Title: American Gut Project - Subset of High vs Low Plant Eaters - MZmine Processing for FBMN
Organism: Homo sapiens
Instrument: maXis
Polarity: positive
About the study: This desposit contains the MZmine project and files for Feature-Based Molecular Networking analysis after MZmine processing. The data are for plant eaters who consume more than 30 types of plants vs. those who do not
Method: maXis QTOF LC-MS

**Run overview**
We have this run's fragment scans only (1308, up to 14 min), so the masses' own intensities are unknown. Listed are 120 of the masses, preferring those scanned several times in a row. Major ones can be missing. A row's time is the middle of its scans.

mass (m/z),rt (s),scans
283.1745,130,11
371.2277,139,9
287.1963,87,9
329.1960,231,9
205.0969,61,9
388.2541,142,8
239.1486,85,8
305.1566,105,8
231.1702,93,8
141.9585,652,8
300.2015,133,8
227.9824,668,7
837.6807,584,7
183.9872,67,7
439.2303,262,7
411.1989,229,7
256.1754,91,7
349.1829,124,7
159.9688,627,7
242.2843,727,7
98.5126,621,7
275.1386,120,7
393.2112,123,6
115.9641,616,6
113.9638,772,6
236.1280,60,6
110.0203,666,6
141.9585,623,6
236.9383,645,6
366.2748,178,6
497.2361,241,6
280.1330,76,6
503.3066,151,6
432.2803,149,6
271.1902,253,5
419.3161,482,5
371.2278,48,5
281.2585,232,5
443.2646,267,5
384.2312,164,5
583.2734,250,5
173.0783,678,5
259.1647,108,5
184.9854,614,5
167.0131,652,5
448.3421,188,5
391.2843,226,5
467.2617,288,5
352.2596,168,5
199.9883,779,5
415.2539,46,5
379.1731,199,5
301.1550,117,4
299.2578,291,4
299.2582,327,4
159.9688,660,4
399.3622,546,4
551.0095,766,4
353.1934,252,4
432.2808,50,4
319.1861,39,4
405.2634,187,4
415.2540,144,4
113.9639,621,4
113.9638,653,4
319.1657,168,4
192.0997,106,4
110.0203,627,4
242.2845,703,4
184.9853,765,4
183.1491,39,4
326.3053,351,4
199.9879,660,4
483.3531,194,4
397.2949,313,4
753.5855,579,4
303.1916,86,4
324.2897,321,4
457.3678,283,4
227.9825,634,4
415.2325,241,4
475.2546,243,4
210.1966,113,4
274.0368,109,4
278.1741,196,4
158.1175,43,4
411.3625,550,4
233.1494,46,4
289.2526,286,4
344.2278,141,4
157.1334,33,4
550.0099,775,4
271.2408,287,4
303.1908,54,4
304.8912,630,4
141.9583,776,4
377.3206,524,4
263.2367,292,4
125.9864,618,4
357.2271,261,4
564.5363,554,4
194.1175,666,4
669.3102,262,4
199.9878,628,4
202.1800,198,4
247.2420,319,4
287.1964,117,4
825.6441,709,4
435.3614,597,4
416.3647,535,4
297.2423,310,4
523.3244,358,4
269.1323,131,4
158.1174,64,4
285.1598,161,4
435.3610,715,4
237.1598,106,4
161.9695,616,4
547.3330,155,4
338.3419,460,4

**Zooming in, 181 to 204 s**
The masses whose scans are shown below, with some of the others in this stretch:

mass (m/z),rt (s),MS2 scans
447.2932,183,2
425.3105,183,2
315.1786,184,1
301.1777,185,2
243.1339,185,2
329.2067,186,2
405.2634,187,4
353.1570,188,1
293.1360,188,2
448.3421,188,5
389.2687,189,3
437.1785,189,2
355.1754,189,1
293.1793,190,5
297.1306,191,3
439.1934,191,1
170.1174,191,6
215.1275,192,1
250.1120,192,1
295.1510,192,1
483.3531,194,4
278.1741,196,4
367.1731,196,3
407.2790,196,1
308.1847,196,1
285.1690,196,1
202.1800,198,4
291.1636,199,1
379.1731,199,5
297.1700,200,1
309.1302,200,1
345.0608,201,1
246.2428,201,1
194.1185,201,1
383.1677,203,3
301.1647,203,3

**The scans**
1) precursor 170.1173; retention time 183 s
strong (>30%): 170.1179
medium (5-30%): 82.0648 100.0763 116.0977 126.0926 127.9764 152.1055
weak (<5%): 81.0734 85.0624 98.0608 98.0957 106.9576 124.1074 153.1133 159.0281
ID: Ion C9H16NO2+, likely [M+H]+ of C9H15NO2; structure open.

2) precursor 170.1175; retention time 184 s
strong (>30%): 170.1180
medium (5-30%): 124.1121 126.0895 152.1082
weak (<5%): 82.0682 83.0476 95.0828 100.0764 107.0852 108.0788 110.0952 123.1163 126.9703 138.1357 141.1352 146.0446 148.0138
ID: Composition C9H16NO2+; not identified further.

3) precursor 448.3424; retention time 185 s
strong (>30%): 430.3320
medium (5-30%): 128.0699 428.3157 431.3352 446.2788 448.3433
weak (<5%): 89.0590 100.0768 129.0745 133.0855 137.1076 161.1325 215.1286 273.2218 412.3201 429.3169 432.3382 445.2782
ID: Composition C27H46NO4+; not identified further. Confidence 1.00. Class: Steroids and steroid derivatives.
Assigned peaks:
448.3433 precursor
430.3320 C27H44NO3+ (H2O lost)
161.1325 C12H17+
128.0699 C6H10NO2+

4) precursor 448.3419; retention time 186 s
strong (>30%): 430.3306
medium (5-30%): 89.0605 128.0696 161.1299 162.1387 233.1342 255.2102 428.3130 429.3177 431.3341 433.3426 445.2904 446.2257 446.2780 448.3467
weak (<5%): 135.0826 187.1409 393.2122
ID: Composition C27H46NO4+; not identified further. Confidence 0.95. Class: Steroids and steroid derivatives.
Assigned peaks:
448.3467 precursor
430.3306 C27H44NO3+ (H2O lost)
255.2102 C19H27+

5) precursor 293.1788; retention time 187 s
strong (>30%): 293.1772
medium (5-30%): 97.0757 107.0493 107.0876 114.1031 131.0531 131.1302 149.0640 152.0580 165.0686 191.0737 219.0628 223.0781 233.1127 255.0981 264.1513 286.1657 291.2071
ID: Low-mass fragments fit 97.0757 C5H9N2+.

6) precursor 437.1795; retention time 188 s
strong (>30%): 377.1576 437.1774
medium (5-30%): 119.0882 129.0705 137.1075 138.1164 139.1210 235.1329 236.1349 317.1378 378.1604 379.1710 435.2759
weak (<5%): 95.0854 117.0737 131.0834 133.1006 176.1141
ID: Ion C20H30NaO9+, likely [M+Na]+ of C20H30O9; structure open. A better scan would help confirm this. Confidence 0.88.
Assigned peaks:
437.1774 precursor
377.1576 C18H26NaO7+ (C2H4O2 lost)
317.1378 C18H21O5+
235.1329 C14H19O3+
133.1006 C10H13+
129.0705 C10H9+
95.0854 C7H11+
Ranked candidates for C20H30O9 [M+Na]+:
C=C(CCOC(C)=O)CC1CC(OC(C)=O)C(OC(C)=O)C(CCOC(C)=O)O1 0.09
CC(=O)OC(C)CC(CC(CC1CC2CC(CC(=O)O2)O1)OC(C)=O)OC(C)=O (in silico) 0.07
CC(=O)OC(C)CC(CC(CC1CC(OC(C)=O)C=CO1)OC(C)=O)OC(C)=O (in silico) 0.04
C=CC(CC(COC(C)=O)OC(C)=O)OC(C=C)CC(COC(C)=O)OC(C)=O 0.03
other 0.77

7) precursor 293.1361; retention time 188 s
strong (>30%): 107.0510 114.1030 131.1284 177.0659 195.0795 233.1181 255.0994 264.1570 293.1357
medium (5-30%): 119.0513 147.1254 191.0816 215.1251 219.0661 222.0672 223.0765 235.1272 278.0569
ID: Ion formula probably C14H22NaO5+. A better scan would help confirm this.

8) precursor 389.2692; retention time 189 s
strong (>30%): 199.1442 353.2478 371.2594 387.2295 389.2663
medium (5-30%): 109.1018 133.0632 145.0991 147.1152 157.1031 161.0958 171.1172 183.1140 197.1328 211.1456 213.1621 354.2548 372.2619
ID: Neutral losses: H2O to 371.2594, 2 H2O to 353.2478. Low-mass fragments fit 171.1172 C13H15+, 109.1018 C8H13+.

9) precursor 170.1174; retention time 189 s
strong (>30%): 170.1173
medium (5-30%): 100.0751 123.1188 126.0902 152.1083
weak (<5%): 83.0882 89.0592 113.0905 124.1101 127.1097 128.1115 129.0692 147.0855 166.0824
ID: Composition C9H16NO2+; not identified further.

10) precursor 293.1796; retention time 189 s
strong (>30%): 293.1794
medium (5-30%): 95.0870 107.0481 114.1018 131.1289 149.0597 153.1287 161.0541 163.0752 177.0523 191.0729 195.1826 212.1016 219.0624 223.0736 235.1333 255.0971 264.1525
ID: Low-mass fragments fit 131.1289 C5H15N4+.

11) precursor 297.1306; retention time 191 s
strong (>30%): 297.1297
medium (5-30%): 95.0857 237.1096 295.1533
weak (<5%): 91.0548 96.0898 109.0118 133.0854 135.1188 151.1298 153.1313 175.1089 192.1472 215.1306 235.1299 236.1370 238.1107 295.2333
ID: Composition C13H22NaO6+; not identified further. A better scan would help confirm this.

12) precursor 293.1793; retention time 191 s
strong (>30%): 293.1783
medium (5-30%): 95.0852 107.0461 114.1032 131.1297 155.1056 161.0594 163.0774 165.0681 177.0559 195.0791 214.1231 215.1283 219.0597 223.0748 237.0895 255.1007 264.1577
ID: Low-mass fragments fit 131.1297 C5H15N4+, 95.0852 C7H11+.

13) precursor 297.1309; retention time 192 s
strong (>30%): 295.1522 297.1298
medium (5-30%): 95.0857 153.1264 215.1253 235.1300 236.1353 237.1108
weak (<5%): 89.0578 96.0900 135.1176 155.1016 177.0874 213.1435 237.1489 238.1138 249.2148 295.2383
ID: Composition C13H22NaO6+; not identified further. A better scan would help confirm this.

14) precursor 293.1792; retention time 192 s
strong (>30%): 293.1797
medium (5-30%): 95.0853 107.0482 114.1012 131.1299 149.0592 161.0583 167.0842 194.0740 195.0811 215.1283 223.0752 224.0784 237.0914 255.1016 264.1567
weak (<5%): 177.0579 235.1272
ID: Low-mass fragments fit 131.1299 C5H15N4+, 95.0853 C7H11+.

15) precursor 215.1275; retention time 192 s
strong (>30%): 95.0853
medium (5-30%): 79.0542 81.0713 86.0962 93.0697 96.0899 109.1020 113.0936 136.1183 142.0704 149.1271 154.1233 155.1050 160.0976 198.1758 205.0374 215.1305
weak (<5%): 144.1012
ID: Low-mass fragments fit 160.0976 C7H14NO3+, 154.1233 C9H16NO+, 109.1020 C8H13+, 95.0853 C7H11+, 93.0697 C7H9+, 86.0962 C5H12N+, 79.0542 C6H7+.

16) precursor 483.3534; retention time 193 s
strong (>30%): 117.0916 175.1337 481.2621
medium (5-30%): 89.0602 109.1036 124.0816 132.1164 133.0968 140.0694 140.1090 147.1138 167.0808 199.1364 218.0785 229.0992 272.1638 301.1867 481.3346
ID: Ion formula probably C24H51O9+. Confidence 0.75. Class: Organooxygen compounds.
Assigned peaks:
175.1337 C9H19O3+
117.0916 C6H13O2+
89.0602 C4H9O2+

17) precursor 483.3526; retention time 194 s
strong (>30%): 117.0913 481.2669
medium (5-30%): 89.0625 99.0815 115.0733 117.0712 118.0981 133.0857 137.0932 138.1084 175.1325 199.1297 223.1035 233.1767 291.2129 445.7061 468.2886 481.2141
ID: [M+H]+ of C24H50O9, probably PPG (8), CC(O)COC(C)COC(C)COC(C)COC(C)COC(C)COC(C)COC(C)CO. Confidence 0.83. Class: Organooxygen compounds.
Assigned peaks:
175.1325 C9H19O3+
133.0857 C6H13O3+
117.0913 C6H13O2+
99.0815 C6H11O+
Ranked candidates for C24H50O9 [M+H]+:
PPG (8), CC(O)COC(C)COC(C)COC(C)COC(C)COC(C)COC(C)COC(C)CO 0.83
CC(O)COC(C)COC(C)COC(C)COCC(C)OCC(C)OCC(C)OCC(C)O 0.04
other 0.13

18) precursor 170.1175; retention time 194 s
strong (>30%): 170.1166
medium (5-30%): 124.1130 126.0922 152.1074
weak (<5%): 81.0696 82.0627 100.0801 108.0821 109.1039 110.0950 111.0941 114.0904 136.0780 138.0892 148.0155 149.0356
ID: Ion C9H16NO2+, likely [M+H]+ of C9H15NO2; structure open. Confidence 0.71.
Assigned peaks:
170.1166 precursor
152.1074 C9H14NO+ (H2O lost)
126.0922 C7H12NO+ (C2H4O lost)
124.1130 C8H14N+ (CH2O2 lost)
81.0696 C6H9+ (C3H7NO2 lost)
Ranked candidates for C9H15NO2 [M+H]+:
monascuslactam B, CC(C)C=C1NC(=O)CC1(C)O 0.11
2-methyl-1-oxa-8-azaspiro[4.5]decan-4-one, CC1CC(=O)C2(CCNCC2)O1 0.06
other 0.83

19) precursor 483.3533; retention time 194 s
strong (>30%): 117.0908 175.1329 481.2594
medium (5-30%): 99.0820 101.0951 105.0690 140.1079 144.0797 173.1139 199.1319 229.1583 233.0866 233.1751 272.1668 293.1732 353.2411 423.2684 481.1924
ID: [M+H]+ of C24H50O9, probably PPG (8), CC(O)COC(C)COC(C)COC(C)COC(C)COC(C)COC(C)COC(C)CO. Confidence 0.83. Class: Organooxygen compounds.
Assigned peaks:
233.1751 C12H25O4+
229.1583 C16H21O+
175.1329 C9H19O3+
117.0908 C6H13O2+
105.0690 C8H9+
Ranked candidates for C24H50O9 [M+H]+:
PPG (8), CC(O)COC(C)COC(C)COC(C)COC(C)COC(C)COC(C)COC(C)CO 0.83
CC(O)COC(C)COC(C)COC(C)COCC(C)OCC(C)OCC(C)OCC(C)O 0.03
other 0.14

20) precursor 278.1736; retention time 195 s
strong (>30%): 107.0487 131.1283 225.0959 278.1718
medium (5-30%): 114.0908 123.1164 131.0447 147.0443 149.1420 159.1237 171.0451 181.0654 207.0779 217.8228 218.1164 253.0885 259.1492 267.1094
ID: Low-mass fragments fit 159.1237 C6H15N4O+, 123.1164 C9H15+.

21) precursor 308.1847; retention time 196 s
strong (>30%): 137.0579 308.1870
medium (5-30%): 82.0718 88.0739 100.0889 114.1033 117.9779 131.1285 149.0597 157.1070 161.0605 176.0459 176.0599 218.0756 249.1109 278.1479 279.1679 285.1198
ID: Neutral losses: C3H9N to 249.1109. Low-mass fragments fit 131.1285 C5H15N4+.

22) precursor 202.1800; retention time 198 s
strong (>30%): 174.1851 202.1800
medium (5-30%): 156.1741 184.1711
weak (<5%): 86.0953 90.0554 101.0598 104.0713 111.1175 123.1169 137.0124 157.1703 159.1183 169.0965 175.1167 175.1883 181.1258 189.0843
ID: Ion C11H24NO2+, likely [M+H]+ of C11H23NO2; structure open. A better scan would help confirm this. Confidence 0.82.
Assigned peaks:
202.1800 precursor
174.1851 C10H24NO+ (CO lost)
156.1741 C10H22N+ (CH2O2 lost)
90.0554 C3H8NO2+

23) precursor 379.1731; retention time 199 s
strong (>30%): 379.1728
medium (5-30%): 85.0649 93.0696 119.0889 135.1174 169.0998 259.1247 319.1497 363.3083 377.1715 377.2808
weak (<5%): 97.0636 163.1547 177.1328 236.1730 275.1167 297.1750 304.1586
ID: Ion formula probably C18H28NaO7+. A better scan would help confirm this.

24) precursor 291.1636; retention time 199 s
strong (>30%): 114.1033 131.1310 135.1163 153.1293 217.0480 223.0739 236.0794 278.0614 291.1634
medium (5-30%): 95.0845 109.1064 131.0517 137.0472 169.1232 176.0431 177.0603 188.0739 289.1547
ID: Low-mass fragments fit 169.1232 C10H17O2+, 135.1163 C10H15+.

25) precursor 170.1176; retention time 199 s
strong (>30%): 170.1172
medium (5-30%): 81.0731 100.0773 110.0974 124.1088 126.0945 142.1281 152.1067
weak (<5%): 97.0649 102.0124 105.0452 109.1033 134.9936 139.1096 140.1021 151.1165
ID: Composition C9H16NO2+; not identified further.

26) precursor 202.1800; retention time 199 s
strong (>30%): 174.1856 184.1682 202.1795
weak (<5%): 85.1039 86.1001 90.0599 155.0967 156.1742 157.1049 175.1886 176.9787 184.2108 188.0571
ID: Ion C11H24NO2+, likely [M+H]+ of C11H23NO2; structure open. A better scan would help confirm this. Confidence 0.82.
Assigned peaks:
202.1795 precursor
174.1856 C10H24NO+ (CO lost)

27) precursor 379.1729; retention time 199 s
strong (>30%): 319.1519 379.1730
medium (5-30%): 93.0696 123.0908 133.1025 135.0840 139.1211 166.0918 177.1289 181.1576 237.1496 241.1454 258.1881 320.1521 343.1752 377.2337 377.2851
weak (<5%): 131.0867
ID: Neutral losses: C2H4O2 to 319.1519. Low-mass fragments fit 93.0696 C7H9+.

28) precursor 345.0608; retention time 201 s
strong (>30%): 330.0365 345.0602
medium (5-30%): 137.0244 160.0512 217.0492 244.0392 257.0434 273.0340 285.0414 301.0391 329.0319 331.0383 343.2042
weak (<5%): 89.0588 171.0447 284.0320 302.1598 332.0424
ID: Ion C17H13O8+, likely [M+H]+ of C17H12O8; structure open. Confidence 0.83. Class: Flavonoids.
Assigned peaks:
345.0602 precursor
330.0365 C16H10O8+•
257.0434 C14H9O5+ (C3H4O3 lost)
217.0492 C12H9O4+
171.0447 C11H7O2+
160.0512 C10H8O2+•
137.0244 C7H5O3+

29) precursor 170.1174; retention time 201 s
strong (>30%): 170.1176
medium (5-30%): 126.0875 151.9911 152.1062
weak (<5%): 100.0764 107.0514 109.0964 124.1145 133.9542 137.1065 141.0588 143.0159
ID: Ion formula probably C9H16NO2+.

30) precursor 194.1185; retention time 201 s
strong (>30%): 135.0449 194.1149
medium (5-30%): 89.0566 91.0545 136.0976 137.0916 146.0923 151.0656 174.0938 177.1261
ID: Neutral losses: C3H9N to 135.0449. Low-mass fragments fit 91.0545 C7H7+.

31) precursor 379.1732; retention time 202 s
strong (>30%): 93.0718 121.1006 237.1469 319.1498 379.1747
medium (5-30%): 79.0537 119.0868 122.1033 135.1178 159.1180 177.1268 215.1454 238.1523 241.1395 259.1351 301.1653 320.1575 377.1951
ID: Composition C18H28NaO7+; not identified further. A better scan would help confirm this. Confidence 0.91.
Assigned peaks:
379.1747 precursor
301.1653 C15H25O6+ (C3H3NaO lost)
237.1469 C12H22NaO3+
177.1268 C12H17O+
135.1178 C10H15+
121.1006 C9H13+
79.0537 C6H7+

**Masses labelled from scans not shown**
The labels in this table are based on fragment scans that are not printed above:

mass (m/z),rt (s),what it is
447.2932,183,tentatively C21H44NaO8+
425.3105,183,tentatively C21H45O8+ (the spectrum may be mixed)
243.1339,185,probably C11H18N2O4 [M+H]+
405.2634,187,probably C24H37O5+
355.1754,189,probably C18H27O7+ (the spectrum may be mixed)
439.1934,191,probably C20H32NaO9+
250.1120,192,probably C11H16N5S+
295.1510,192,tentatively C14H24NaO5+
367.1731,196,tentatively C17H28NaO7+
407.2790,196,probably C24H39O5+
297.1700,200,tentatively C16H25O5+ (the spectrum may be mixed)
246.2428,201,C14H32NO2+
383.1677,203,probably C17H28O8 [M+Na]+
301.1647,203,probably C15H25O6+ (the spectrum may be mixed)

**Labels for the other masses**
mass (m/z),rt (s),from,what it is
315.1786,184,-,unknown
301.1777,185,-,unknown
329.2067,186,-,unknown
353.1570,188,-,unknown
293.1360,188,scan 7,tentatively C14H22NaO5+
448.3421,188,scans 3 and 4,C27H46NO4+
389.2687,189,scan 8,unknown
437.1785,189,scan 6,probably C20H30O9 [M+Na]+
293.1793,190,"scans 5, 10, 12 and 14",unknown
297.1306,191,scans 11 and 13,probably C13H22NaO6+
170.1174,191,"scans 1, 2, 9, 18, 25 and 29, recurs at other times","probably C9H15NO2 [M+H]+ (perhaps background, or a peak's tail)"
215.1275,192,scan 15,unknown
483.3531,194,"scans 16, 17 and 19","likely PPG (8), C24H50O9 [M+H]+, usually a lab contaminant"
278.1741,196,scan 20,unknown
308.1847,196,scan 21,unknown
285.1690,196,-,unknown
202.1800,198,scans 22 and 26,probably C11H23NO2 [M+H]+
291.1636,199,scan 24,unknown
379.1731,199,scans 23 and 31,tentatively C18H28NaO7+
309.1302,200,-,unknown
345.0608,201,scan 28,probably C17H12O8 [M+H]+
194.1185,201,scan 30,unknown